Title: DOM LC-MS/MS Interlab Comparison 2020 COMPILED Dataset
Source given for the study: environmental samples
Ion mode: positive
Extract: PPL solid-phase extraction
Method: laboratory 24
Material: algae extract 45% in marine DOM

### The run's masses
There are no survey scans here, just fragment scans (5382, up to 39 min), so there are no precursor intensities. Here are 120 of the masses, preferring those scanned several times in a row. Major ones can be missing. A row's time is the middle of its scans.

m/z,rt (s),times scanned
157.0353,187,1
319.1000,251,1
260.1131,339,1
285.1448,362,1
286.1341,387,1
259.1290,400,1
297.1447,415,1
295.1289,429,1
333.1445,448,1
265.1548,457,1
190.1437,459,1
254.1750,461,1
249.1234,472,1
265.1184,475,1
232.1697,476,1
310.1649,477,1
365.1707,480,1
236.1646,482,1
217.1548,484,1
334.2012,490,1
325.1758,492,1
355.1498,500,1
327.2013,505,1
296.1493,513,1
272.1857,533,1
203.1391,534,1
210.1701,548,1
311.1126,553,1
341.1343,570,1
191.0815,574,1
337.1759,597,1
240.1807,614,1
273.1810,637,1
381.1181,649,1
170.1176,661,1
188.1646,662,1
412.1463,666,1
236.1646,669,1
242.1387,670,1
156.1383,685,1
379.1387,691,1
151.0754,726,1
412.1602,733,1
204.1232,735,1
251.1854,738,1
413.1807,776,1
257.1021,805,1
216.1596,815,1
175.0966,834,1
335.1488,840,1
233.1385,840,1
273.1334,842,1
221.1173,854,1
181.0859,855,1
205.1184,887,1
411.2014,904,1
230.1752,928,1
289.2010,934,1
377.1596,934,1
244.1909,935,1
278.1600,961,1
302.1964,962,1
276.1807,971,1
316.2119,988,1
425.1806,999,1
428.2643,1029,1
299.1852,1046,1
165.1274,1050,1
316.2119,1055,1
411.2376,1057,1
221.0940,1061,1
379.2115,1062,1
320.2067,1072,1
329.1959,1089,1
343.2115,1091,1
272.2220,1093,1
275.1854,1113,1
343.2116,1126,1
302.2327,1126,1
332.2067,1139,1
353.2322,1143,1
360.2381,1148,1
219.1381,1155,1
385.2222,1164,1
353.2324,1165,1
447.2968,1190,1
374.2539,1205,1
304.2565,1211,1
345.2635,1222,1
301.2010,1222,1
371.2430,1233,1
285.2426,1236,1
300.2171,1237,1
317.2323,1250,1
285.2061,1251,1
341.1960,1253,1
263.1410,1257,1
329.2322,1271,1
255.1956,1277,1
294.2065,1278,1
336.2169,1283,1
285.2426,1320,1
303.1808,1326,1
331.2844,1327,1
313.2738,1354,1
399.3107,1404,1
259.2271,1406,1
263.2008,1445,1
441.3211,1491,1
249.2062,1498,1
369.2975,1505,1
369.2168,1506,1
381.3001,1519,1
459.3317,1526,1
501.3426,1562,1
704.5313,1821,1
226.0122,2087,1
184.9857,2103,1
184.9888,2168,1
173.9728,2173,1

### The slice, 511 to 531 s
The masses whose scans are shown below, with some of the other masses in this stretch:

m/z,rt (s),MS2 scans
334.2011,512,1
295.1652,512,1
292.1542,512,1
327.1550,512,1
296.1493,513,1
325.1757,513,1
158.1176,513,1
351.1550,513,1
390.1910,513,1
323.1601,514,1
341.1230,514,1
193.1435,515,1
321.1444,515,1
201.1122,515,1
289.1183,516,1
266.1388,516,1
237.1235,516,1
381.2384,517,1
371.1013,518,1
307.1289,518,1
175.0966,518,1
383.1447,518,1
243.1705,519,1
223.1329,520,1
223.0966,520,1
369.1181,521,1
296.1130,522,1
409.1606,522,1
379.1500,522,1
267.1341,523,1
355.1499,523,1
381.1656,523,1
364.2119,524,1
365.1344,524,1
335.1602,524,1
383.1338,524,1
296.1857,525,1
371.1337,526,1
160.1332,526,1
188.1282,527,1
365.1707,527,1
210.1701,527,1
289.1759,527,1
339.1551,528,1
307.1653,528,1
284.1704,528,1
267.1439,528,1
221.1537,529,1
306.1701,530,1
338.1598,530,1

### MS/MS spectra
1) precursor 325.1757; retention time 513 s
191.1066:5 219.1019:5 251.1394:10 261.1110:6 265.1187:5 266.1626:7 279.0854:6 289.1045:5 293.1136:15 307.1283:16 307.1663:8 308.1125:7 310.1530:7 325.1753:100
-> Probably not a sample metabolite as such: calcium adduct ion, CaC10H29N4O5+. Confidence 0.64.

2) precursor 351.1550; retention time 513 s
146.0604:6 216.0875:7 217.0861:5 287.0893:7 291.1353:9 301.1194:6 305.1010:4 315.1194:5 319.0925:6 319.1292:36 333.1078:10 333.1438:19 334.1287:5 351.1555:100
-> Composition C17H23N2O6+; not identified further. Confidence 1.00.
Fragment ions: 351.1555: C17H23N2O6+ (precursor); 334.1287: C17H20NO6+ (NH3 lost); 319.1292: C16H19N2O5+ (CH4O lost); 301.1194: C16H17N2O4+; 217.0861: C13H13O3+; 216.0875: C9H14NO5+; 146.0604: C9H8NO+

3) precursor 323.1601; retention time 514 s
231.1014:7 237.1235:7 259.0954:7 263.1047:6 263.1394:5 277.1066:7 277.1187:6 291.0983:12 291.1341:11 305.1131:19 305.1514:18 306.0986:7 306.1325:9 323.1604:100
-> Neutral losses: CH4O to 291.1341, C2H6O to 277.1187, C2H4O2 to 263.1394.

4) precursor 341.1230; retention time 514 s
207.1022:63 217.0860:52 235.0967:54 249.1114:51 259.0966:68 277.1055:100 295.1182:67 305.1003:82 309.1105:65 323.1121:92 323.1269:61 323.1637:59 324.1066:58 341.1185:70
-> C16H21O8+; most likely C16H20O8 as [M+H]+. No structure assigned. Confidence 0.89.
Fragment ions: 323.1121: C16H19O7+ (H2O lost); 295.1182: C15H19O6+ (CH2O2 lost); 259.0966: C15H15O4+; 235.0967: C13H15O4+; 217.0860: C13H13O3+; 207.1022: C12H15O3+

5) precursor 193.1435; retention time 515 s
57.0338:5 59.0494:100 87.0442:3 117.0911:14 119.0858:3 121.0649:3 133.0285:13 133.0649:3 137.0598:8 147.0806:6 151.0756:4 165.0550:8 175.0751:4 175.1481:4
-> C9H21O4+; most likely C9H20O4 as [M+H]+. No structure assigned. Confidence 0.95. Likely class: Organooxygen compounds.
Structure candidates for C9H20O4 [M+H]+, most likely first: 0.21 2-[2-(2-hydroxypropoxy)propoxy]propan-1-ol, CC(O)COC(C)COC(C)CO; 0.07 3-[3-(3-hydroxypropoxy)propoxy]propan-1-ol, OCCCOCCCOCCCO; 0.72 something else
Fragment ions: 117.0911: C6H13O2+ (C3H8O2 lost); 59.0494: C3H7O+; 57.0338: C3H5O+

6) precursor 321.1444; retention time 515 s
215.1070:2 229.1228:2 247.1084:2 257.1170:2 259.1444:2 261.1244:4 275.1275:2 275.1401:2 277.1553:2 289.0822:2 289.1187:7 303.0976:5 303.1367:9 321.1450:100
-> Composition C16H21N2O5+; not identified further. Confidence 0.99.
Fragment ions: 321.1450: C16H21N2O5+ (precursor); 289.1187: C15H17N2O4+ (CH4O lost); 277.1553: C15H21N2O3+ (CO2 lost); 275.1401: C15H19N2O3+ (CH2O2 lost); 261.1244: C14H17N2O3+ (C2H4O2 lost); 259.1444: C15H19N2O2+ (CH2O3 lost); 247.1084: C13H15N2O3+ (C3H6O2 lost); 229.1228: C15H17O2+ (CH4N2O3 lost); 215.1070: C14H15O2+

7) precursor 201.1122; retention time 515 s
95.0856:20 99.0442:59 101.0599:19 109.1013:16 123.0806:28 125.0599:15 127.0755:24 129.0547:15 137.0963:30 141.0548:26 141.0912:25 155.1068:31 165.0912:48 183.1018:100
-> C10H17O4+; most likely C10H16O4 as [M+H]+. No structure assigned. Confidence 0.88.
Structure candidates for C10H16O4 [M+H]+, most likely first: 0.31 6,9-dioxo-decanoic acid, CC(=O)CCC(=O)CCCCC(=O)O; 0.69 something else
Fragment ions: 183.1018: C10H15O3+ (H2O lost); 165.0912: C10H13O2+ (2 H2O lost); 155.1068: C9H15O2+ (CH2O2 lost); 141.0912: C8H13O2+ (C2H4O2 lost); 141.0548: C7H9O3+ (C3H8O lost); 137.0963: C9H13O+ (CH2O2 + H2O lost); 129.0547: C6H9O3+ (C4H8O lost); 127.0755: C7H11O2+ (C3H6O2 lost); 125.0599: C7H9O2+ (C3H8O2 lost); 123.0806: C8H11O+ (C2H6O3 lost); 109.1013: C8H13+ (C2H4O4 lost); 101.0599: C5H9O2+; 99.0442: C5H7O2+; 95.0856: C7H11+

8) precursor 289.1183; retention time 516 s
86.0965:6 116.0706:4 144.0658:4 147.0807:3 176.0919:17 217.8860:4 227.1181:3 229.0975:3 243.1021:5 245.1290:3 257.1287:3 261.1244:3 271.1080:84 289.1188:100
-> Composition C15H17N2O4+; not identified further. Confidence 0.95.
Fragment ions: 289.1188: C15H17N2O4+ (precursor); 271.1080: C15H15N2O3+ (H2O lost); 245.1290: C14H17N2O2+ (CO2 lost); 229.0975: C13H13N2O2+ (C2H4O2 lost); 144.0658: C6H10NO3+; 116.0706: C5H10NO2+; 86.0965: C5H12N+

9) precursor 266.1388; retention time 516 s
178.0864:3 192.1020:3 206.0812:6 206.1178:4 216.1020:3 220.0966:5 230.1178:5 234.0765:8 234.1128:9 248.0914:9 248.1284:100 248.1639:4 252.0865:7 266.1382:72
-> Composition C14H20NO4+; not identified further. Confidence 1.00.
Fragment ions: 266.1382: C14H20NO4+ (precursor); 248.1284: C14H18NO3+ (H2O lost); 234.1128: C13H16NO3+ (CH4O lost); 230.1178: C14H16NO2+ (2 H2O lost); 220.0966: C12H14NO3+ (C2H6O lost); 206.0812: C11H12NO3+ (C3H8O lost)

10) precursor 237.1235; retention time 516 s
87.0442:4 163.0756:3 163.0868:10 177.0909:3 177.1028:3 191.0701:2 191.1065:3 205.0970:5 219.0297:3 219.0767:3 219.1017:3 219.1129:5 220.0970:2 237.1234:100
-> Tentative composition C12H17N2O3+. Confidence 0.89.
Fragment ions: 237.1234: C12H17N2O3+ (precursor); 220.0970: C12H14NO3+ (NH3 lost); 219.1129: C12H15N2O2+ (H2O lost); 205.0970: C11H13N2O2+ (CH4O lost); 191.0701: C11H11O3+ (CH6N2 lost); 177.1028: C10H13N2O+ (C2H4O2 lost); 177.0909: C11H13O2+ (CH4N2O lost); 163.0868: C9H11N2O+ (C3H6O2 lost); 163.0756: C10H11O2+ (C2H6N2O lost); 87.0442: C4H7O2+

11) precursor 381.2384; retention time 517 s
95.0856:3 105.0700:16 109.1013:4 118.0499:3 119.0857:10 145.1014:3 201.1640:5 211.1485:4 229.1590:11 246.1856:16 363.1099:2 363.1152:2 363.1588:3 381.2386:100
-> Tentative formulas, best first: C20H33N2O5+ 0.32. Small ions: 145.1014 C11H13+, 119.0857 C9H11+, 118.0499 C4H8NO3+, 109.1013 C8H13+, 105.0700 C8H9+, 95.0856 C7H11+.

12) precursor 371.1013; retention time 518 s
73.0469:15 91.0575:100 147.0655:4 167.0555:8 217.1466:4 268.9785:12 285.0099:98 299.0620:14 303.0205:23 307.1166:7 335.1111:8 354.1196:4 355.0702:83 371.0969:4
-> Likely siloxane background ion. Confidence 0.55.

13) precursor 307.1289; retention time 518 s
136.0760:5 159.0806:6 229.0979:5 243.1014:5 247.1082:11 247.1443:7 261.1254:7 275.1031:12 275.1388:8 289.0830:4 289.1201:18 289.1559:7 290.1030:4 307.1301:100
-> Composition C15H19N2O5+; not identified further. Confidence 0.99.
Fragment ions: 307.1301: C15H19N2O5+ (precursor); 290.1030: C15H16NO5+ (NH3 lost); 275.1031: C14H15N2O4+ (CH4O lost); 247.1082: C13H15N2O3+ (C2H4O2 lost); 229.0979: C13H13N2O2+ (C2H6O3 lost); 159.0806: C11H11O+; 136.0760: C8H10NO+

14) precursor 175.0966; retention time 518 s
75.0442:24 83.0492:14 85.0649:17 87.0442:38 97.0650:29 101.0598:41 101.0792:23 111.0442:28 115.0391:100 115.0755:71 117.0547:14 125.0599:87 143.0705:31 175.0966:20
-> C8H15O4+; most likely C8H14O4 as [M+H]+. No structure assigned. Confidence 0.83.
Fragment ions: 175.0966: C8H15O4+ (precursor); 143.0705: C7H11O3+ (CH4O lost); 125.0599: C7H9O2+; 117.0547: C5H9O3+ (C3H6O lost); 115.0755: C6H11O2+ (C2H4O2 lost); 115.0391: C5H7O3+ (C3H8O lost); 111.0442: C6H7O2+; 101.0598: C5H9O2+ (C3H6O2 lost); 97.0650: C6H9O+ (C2H6O3 lost); 87.0442: C4H7O2+ (C4H8O2 lost); 85.0649: C5H9O+ (C3H6O3 lost); 83.0492: C5H7O+ (C3H8O3 lost); 75.0442: C3H7O2+

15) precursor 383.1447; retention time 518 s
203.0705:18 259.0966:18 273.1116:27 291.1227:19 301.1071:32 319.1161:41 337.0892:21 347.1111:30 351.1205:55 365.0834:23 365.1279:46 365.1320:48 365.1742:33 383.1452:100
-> Unassigned.

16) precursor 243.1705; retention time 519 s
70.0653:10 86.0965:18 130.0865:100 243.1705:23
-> C12H23N2O3+; most likely C12H22N2O3 as [M+H]+. No structure assigned. Confidence 0.98.
Fragment ions: 243.1705: C12H23N2O3+ (precursor); 130.0865: C6H12NO2+; 86.0965: C5H12N+; 70.0653: C4H8N+

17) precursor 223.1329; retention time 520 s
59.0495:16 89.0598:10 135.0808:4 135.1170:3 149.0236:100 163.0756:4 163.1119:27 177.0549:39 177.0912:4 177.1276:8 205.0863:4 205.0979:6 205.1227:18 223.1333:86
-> C13H19O3+; most likely C13H18O3 as [M+H]+. No structure assigned.

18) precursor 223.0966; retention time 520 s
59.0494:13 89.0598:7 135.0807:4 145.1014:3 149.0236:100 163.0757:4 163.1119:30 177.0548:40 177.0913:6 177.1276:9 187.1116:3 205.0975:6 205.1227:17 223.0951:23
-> Tentatively Diethyl phthalate, CCOC(=O)c1ccccc1C(=O)OCC or a related isomer (C12H14O4, [M+H]+). Confidence 0.58.
Structure candidates for C12H14O4 [M+H]+, most likely first: 0.23 Diethyl phthalate, CCOC(=O)c1ccccc1C(=O)OCC; 0.77 something else
Fragment ions: 223.0951: C12H15O4+ (precursor); 177.0913: C11H13O2+ (CH2O2 lost); 177.0548: C10H9O3+ (C2H6O lost); 163.0757: C10H11O2+ (C2H4O2 lost); 149.0236: C8H5O3+ (C4H10O lost); 135.0807: C9H11O+ (C3H4O3 lost); 89.0598: C4H9O2+; 59.0494: C3H7O+

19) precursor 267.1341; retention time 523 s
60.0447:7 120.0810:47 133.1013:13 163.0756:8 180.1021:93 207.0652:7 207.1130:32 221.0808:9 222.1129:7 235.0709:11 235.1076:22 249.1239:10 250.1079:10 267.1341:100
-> C13H19N2O4+; most likely C13H18N2O4 as [M+H]+. No structure assigned. Confidence 0.97.
Structure candidates for C13H18N2O4 [M+H]+, most likely first: 0.19 COC(=O)C(Cc1ccccc1)NC(=O)C(N)CO (in silico); 0.81 something else
Fragment ions: 267.1341: C13H19N2O4+ (precursor); 250.1079: C13H16NO4+ (NH3 lost); 249.1239: C13H17N2O3+ (H2O lost); 235.1076: C12H15N2O3+ (CH4O lost); 222.1129: C12H16NO3+ (CH3NO lost); 221.0808: C12H13O4+ (CH6N2 lost); 207.1130: C11H15N2O2+ (C2H4O2 lost); 207.0652: C11H11O4+ (C2H8N2 lost); 180.1021: C10H14NO2+ (C3H5NO2 lost); 163.0756: C10H11O2+; 133.1013: C10H13+; 120.0810: C8H10N+; 60.0447: C2H6NO+

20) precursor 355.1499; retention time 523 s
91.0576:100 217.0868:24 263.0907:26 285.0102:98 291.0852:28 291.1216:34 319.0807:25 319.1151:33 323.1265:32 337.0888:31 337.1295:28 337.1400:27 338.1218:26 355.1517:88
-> Tentative composition C16H23N2O7+. Another ion of the same compound would help confirm this.

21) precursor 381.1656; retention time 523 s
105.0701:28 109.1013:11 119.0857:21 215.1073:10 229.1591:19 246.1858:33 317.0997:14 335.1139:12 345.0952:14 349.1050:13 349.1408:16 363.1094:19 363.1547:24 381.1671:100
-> Tentative formulas, best first: C18H25N2O7+ 0.89. Top candidate: [M+H]+ of C18H24N2O7. If C18H25N2O7+: fragment formulas: 363.1547 C18H23N2O6+, 349.1408 C17H21N2O6+, 335.1139 C17H19O7+, 246.1858 C16H24NO+, 229.1591 C16H21O+, 215.1073 C14H15O2+, 119.0857 C9H11+, 109.1013 C8H13+, 105.0701 C8H9+. Neutral losses: H2O to 363.1547, CH4O to 349.1408.

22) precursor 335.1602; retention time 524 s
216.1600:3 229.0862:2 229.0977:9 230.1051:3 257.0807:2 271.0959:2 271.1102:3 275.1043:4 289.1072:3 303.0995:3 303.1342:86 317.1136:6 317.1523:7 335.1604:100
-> Tentative composition C17H23N2O5+. Confidence 0.73.
Fragment ions: 335.1604: C17H23N2O5+ (precursor); 303.1342: C16H19N2O4+ (CH4O lost); 229.0977: C13H13N2O2+

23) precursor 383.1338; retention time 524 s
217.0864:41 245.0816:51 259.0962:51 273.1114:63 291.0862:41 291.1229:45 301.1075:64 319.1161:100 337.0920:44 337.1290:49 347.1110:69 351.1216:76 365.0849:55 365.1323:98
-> C18H23O9+; most likely C18H22O9 as [M+H]+. No structure assigned. Confidence 0.92.
Fragment ions: 337.1290: C17H21O7+ (CH2O2 lost); 337.0920: C16H17O8+ (C2H6O lost); 301.1075: C17H17O5+; 291.1229: C16H19O5+ (C2H4O4 lost); 291.0862: C15H15O6+ (C3H8O3 lost); 259.0962: C15H15O4+; 245.0816: C14H13O4+; 217.0864: C13H13O3+

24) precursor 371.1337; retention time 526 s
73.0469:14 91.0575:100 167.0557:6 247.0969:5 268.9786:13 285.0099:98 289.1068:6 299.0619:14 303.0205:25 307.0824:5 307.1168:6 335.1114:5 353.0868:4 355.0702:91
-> Likely siloxane background ion. Confidence 0.95.

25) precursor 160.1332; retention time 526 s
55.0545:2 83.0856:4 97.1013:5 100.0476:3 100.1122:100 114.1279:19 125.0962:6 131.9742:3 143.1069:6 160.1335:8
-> Composition C8H18NO2+; not identified further. Confidence 1.00.
Fragment ions: 160.1335: C8H18NO2+ (precursor); 143.1069: C8H15O2+ (NH3 lost); 125.0962: C8H13O+ (H2O + NH3 lost); 114.1279: C7H16N+ (CH2O2 lost); 100.1122: C6H14N+ (C2H4O2 lost); 97.1013: C7H13+ (CH5NO2 lost)

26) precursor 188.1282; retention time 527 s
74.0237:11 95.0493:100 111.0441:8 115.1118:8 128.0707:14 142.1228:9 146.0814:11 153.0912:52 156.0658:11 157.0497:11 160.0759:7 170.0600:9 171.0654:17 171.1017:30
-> Composition C9H18NO3+; not identified further. Confidence 0.99.
Fragment ions: 171.1017: C9H15O3+ (NH3 lost); 153.0912: C9H13O2+ (H2O + NH3 lost); 146.0814: C6H12NO3+ (C3H6 lost); 142.1228: C8H16NO+ (CH2O2 lost); 128.0707: C6H10NO2+ (C3H8O lost); 115.1118: C7H15O+ (C2H3NO2 lost); 111.0441: C6H7O2+; 95.0493: C6H7O+; 74.0237: C2H4NO2+

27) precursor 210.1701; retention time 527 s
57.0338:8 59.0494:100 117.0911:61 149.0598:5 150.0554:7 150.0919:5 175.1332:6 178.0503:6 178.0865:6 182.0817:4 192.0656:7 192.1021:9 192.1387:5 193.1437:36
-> C9H24NO4+; most likely C9H20O4 as [M+NH4]+. No structure assigned. Confidence 0.98. Likely class: Organooxygen compounds.
Fragment ions: 193.1437: C9H21O4+ (NH3 lost); 175.1332: C9H19O3+ (H2O + NH3 lost); 117.0911: C6H13O2+; 59.0494: C3H7O+; 57.0338: C3H5O+

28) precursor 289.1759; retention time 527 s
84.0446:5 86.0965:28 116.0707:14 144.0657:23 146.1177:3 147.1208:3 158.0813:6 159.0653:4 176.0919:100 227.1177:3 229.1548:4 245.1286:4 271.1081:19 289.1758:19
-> C13H25N2O5+; most likely C13H24N2O5 as [M+H]+. No structure assigned. Confidence 0.97. Likely class: Carboxylic acids and derivatives.
Fragment ions: 289.1758: C13H25N2O5+ (precursor); 229.1548: C11H21N2O3+ (C2H4O2 lost); 176.0919: C7H14NO4+; 158.0813: C7H12NO3+; 144.0657: C6H10NO3+; 116.0707: C5H10NO2+; 86.0965: C5H12N+; 84.0446: C4H6NO+

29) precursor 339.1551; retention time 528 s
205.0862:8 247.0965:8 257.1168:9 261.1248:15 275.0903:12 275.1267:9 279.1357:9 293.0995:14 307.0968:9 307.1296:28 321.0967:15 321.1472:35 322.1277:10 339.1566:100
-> Tentative composition C16H23N2O6+. Another ion of the same compound would help confirm this. Confidence 0.84.
Fragment ions: 339.1566: C16H23N2O6+ (precursor); 307.1296: C15H19N2O5+ (CH4O lost); 247.0965: C14H15O4+ (C2H8N2O2 lost); 205.0862: C12H13O3+

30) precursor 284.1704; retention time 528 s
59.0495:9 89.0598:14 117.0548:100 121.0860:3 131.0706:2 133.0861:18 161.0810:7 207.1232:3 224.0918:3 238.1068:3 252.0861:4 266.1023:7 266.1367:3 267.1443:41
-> Tentatively COC(=O)COCCOCCOCCOCCO (C11H22O7, [M+NH4]+). Confidence 0.67.
Structure candidates for C11H22O7 [M+NH4]+, most likely first: 0.67 COC(=O)COCCOCCOCCOCCO; 0.33 something else
Fragment ions: 267.1443: C11H23O7+ (NH3 lost); 133.0861: C6H13O3+; 117.0548: C5H9O3+; 89.0598: C4H9O2+; 59.0495: C3H7O+

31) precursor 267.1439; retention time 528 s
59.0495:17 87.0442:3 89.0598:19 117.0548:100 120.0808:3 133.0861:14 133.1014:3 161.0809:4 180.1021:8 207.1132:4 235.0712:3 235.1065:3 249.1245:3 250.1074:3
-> Elutes with scan 30, and the two masses fit one molecule, C11H22O7, as [M+NH4]+ there and [M+H]+ here. That would make the ion C11H23O7+.
Structure candidates for C11H22O7 [M+H]+, most likely first: 0.22 COC(=O)COCCOCCOCCOCCO; 0.78 something else
Fragment ions: 161.0809: C7H13O4+; 133.0861: C6H13O3+; 117.0548: C5H9O3+; 89.0598: C4H9O2+; 59.0495: C3H7O+

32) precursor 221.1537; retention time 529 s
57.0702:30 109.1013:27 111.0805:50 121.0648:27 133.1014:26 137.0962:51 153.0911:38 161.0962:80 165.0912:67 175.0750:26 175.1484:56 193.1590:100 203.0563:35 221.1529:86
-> Composition C14H21O2+; not identified further. Confidence 1.00.
Fragment ions: 221.1529: C14H21O2+ (precursor); 193.1590: C13H21O+ (CO lost); 175.1484: C13H19+ (CH2O2 lost); 165.0912: C10H13O2+ (C4H8 lost); 161.0962: C11H13O+ (C3H8O lost); 153.0911: C9H13O2+ (C5H8 lost); 137.0962: C9H13O+ (C5H8O lost); 133.1014: C10H13+ (C4H8O2 lost); 121.0648: C8H9O+; 111.0805: C7H11O+; 109.1013: C8H13+; 57.0702: C4H9+

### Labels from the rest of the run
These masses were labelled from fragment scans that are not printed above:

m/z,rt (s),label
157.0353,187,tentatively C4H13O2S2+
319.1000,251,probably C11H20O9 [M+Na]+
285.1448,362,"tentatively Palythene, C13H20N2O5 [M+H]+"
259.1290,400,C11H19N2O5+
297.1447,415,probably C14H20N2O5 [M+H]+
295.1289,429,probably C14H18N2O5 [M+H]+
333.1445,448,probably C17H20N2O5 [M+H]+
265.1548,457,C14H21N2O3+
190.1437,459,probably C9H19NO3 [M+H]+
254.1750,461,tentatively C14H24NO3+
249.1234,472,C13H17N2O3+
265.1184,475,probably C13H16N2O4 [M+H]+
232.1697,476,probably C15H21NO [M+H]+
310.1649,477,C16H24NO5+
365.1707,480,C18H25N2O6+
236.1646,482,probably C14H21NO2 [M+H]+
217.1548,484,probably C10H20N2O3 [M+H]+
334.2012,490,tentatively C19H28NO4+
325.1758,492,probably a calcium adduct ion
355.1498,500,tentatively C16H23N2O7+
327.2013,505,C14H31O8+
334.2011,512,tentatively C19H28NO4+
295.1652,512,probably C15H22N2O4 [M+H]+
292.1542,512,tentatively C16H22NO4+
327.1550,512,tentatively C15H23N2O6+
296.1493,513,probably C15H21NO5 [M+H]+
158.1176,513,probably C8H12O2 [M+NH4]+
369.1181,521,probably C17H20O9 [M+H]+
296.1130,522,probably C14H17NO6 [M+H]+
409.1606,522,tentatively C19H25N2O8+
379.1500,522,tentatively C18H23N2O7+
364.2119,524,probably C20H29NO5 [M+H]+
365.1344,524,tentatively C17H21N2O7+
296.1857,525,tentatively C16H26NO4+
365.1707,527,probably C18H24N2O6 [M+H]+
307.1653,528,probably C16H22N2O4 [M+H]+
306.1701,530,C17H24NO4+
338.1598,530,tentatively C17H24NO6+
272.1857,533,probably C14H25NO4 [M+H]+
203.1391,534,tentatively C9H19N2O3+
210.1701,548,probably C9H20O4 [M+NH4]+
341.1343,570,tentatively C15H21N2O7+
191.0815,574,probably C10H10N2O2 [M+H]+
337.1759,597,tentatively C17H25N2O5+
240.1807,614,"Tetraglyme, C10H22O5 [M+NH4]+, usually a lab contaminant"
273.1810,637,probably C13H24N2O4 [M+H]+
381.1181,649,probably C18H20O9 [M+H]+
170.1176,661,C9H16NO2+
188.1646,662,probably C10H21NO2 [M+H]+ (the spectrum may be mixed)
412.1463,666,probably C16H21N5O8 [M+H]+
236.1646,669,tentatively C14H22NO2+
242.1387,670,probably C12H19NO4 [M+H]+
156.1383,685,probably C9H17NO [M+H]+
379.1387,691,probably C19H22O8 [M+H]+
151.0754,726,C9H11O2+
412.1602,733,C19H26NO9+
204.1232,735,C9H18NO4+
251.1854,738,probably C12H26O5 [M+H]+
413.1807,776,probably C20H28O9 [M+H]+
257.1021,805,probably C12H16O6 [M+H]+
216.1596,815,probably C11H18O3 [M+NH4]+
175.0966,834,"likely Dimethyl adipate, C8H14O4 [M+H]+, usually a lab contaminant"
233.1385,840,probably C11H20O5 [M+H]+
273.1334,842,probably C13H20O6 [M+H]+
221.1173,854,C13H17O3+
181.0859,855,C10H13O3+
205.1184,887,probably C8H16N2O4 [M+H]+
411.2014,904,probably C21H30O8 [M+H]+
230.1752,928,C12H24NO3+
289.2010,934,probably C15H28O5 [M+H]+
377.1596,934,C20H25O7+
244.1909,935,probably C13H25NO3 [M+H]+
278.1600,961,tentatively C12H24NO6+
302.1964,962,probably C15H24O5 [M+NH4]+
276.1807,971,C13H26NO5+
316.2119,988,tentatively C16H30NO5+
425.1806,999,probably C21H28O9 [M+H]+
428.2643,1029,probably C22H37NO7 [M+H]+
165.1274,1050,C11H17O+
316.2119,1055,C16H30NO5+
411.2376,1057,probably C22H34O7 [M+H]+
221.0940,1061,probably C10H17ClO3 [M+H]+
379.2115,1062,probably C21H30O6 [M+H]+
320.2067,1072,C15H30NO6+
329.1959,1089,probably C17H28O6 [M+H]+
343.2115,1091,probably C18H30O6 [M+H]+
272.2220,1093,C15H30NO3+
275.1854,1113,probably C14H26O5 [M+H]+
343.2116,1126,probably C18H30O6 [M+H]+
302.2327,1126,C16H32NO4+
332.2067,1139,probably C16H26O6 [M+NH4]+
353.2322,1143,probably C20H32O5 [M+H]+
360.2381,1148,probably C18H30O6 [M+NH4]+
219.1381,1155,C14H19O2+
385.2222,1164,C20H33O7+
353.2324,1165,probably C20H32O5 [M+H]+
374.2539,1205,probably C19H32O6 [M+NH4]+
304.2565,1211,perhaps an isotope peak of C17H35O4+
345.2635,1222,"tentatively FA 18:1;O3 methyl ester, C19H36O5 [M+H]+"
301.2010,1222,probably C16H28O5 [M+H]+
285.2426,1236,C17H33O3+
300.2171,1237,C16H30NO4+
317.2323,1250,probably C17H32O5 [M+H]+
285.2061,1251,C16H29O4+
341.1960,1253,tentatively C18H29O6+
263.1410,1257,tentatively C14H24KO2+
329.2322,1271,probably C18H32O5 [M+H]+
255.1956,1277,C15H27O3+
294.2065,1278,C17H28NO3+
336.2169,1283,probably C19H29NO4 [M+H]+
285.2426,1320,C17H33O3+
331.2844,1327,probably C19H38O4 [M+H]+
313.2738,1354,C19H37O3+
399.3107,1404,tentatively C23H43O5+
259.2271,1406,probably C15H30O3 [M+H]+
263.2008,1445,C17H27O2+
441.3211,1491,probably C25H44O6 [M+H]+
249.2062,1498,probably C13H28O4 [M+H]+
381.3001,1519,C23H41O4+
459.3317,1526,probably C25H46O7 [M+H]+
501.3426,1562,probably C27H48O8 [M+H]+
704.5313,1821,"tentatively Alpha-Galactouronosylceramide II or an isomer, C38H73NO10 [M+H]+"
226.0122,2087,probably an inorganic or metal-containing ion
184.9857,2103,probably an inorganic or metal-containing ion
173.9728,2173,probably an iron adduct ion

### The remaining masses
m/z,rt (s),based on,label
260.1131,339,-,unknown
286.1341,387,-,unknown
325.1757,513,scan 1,probably a calcium adduct ion
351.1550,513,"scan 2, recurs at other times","C17H23N2O6+ (perhaps background, or a peak's tail)"
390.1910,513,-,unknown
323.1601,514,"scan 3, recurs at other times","unknown (perhaps background, or a peak's tail)"
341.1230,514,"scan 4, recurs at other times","probably C16H20O8 [M+H]+ (perhaps background, or a peak's tail)"
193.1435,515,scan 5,probably C9H20O4 [M+H]+
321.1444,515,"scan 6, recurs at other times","C16H21N2O5+ (perhaps background, or a peak's tail)"
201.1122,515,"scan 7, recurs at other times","probably C10H16O4 [M+H]+ (perhaps background, or a peak's tail)"
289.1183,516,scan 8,C15H17N2O4+
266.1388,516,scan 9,C14H20NO4+
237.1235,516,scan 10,tentatively C12H17N2O3+
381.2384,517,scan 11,unknown
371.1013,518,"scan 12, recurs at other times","probably a siloxane background ion (perhaps background, or a peak's tail)"
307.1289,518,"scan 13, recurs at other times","C15H19N2O5+ (perhaps background, or a peak's tail)"
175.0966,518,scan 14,probably C8H14O4 [M+H]+
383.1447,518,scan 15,unknown
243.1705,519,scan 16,probably C12H22N2O3 [M+H]+
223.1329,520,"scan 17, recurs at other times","probably C13H18O3 [M+H]+ (perhaps background, or a peak's tail)"
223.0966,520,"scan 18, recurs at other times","tentatively Diethyl phthalate or an isomer, C12H14O4 [M+H]+, usually a lab contaminant (perhaps background, or a peak's tail)"
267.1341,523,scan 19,probably C13H18N2O4 [M+H]+
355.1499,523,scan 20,tentatively C16H23N2O7+
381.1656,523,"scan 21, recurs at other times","unknown (perhaps background, or a peak's tail)"
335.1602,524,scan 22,tentatively C17H23N2O5+
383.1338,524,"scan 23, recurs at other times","probably C18H22O9 [M+H]+ (perhaps background, or a peak's tail)"
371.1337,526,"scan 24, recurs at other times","probably a siloxane background ion (perhaps background, or a peak's tail)"
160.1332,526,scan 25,C8H18NO2+
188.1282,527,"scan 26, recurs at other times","C9H18NO3+ (perhaps background, or a peak's tail)"
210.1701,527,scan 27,probably C9H20O4 [M+NH4]+
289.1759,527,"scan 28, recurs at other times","probably C13H24N2O5 [M+H]+ (perhaps background, or a peak's tail)"
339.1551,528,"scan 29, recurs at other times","tentatively C16H23N2O6+ (perhaps background, or a peak's tail)"
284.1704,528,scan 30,"tentatively COC(=O)COCCOCCOCCOCCO, C11H22O7 [M+NH4]+, usually a lab contaminant"
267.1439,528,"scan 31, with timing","probably [M+H]+ of the molecule that gives 284.1704 (tentatively COC(=O)COCCOCCOCCOCCO), usually a lab contaminant"
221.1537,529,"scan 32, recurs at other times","C14H21O2+ (perhaps background, or a peak's tail)"
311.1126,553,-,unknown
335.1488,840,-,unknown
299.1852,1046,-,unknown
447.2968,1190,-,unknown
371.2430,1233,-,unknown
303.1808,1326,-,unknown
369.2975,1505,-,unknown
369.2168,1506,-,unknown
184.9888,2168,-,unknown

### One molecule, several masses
- At 528 s, 2 masses probably come from one molecule, tentatively COC(=O)COCCOCCOCCOCCO (C11H22O7), usually a lab contaminant: 284.1704 [M+NH4]+ and 267.1439 [M+H]+.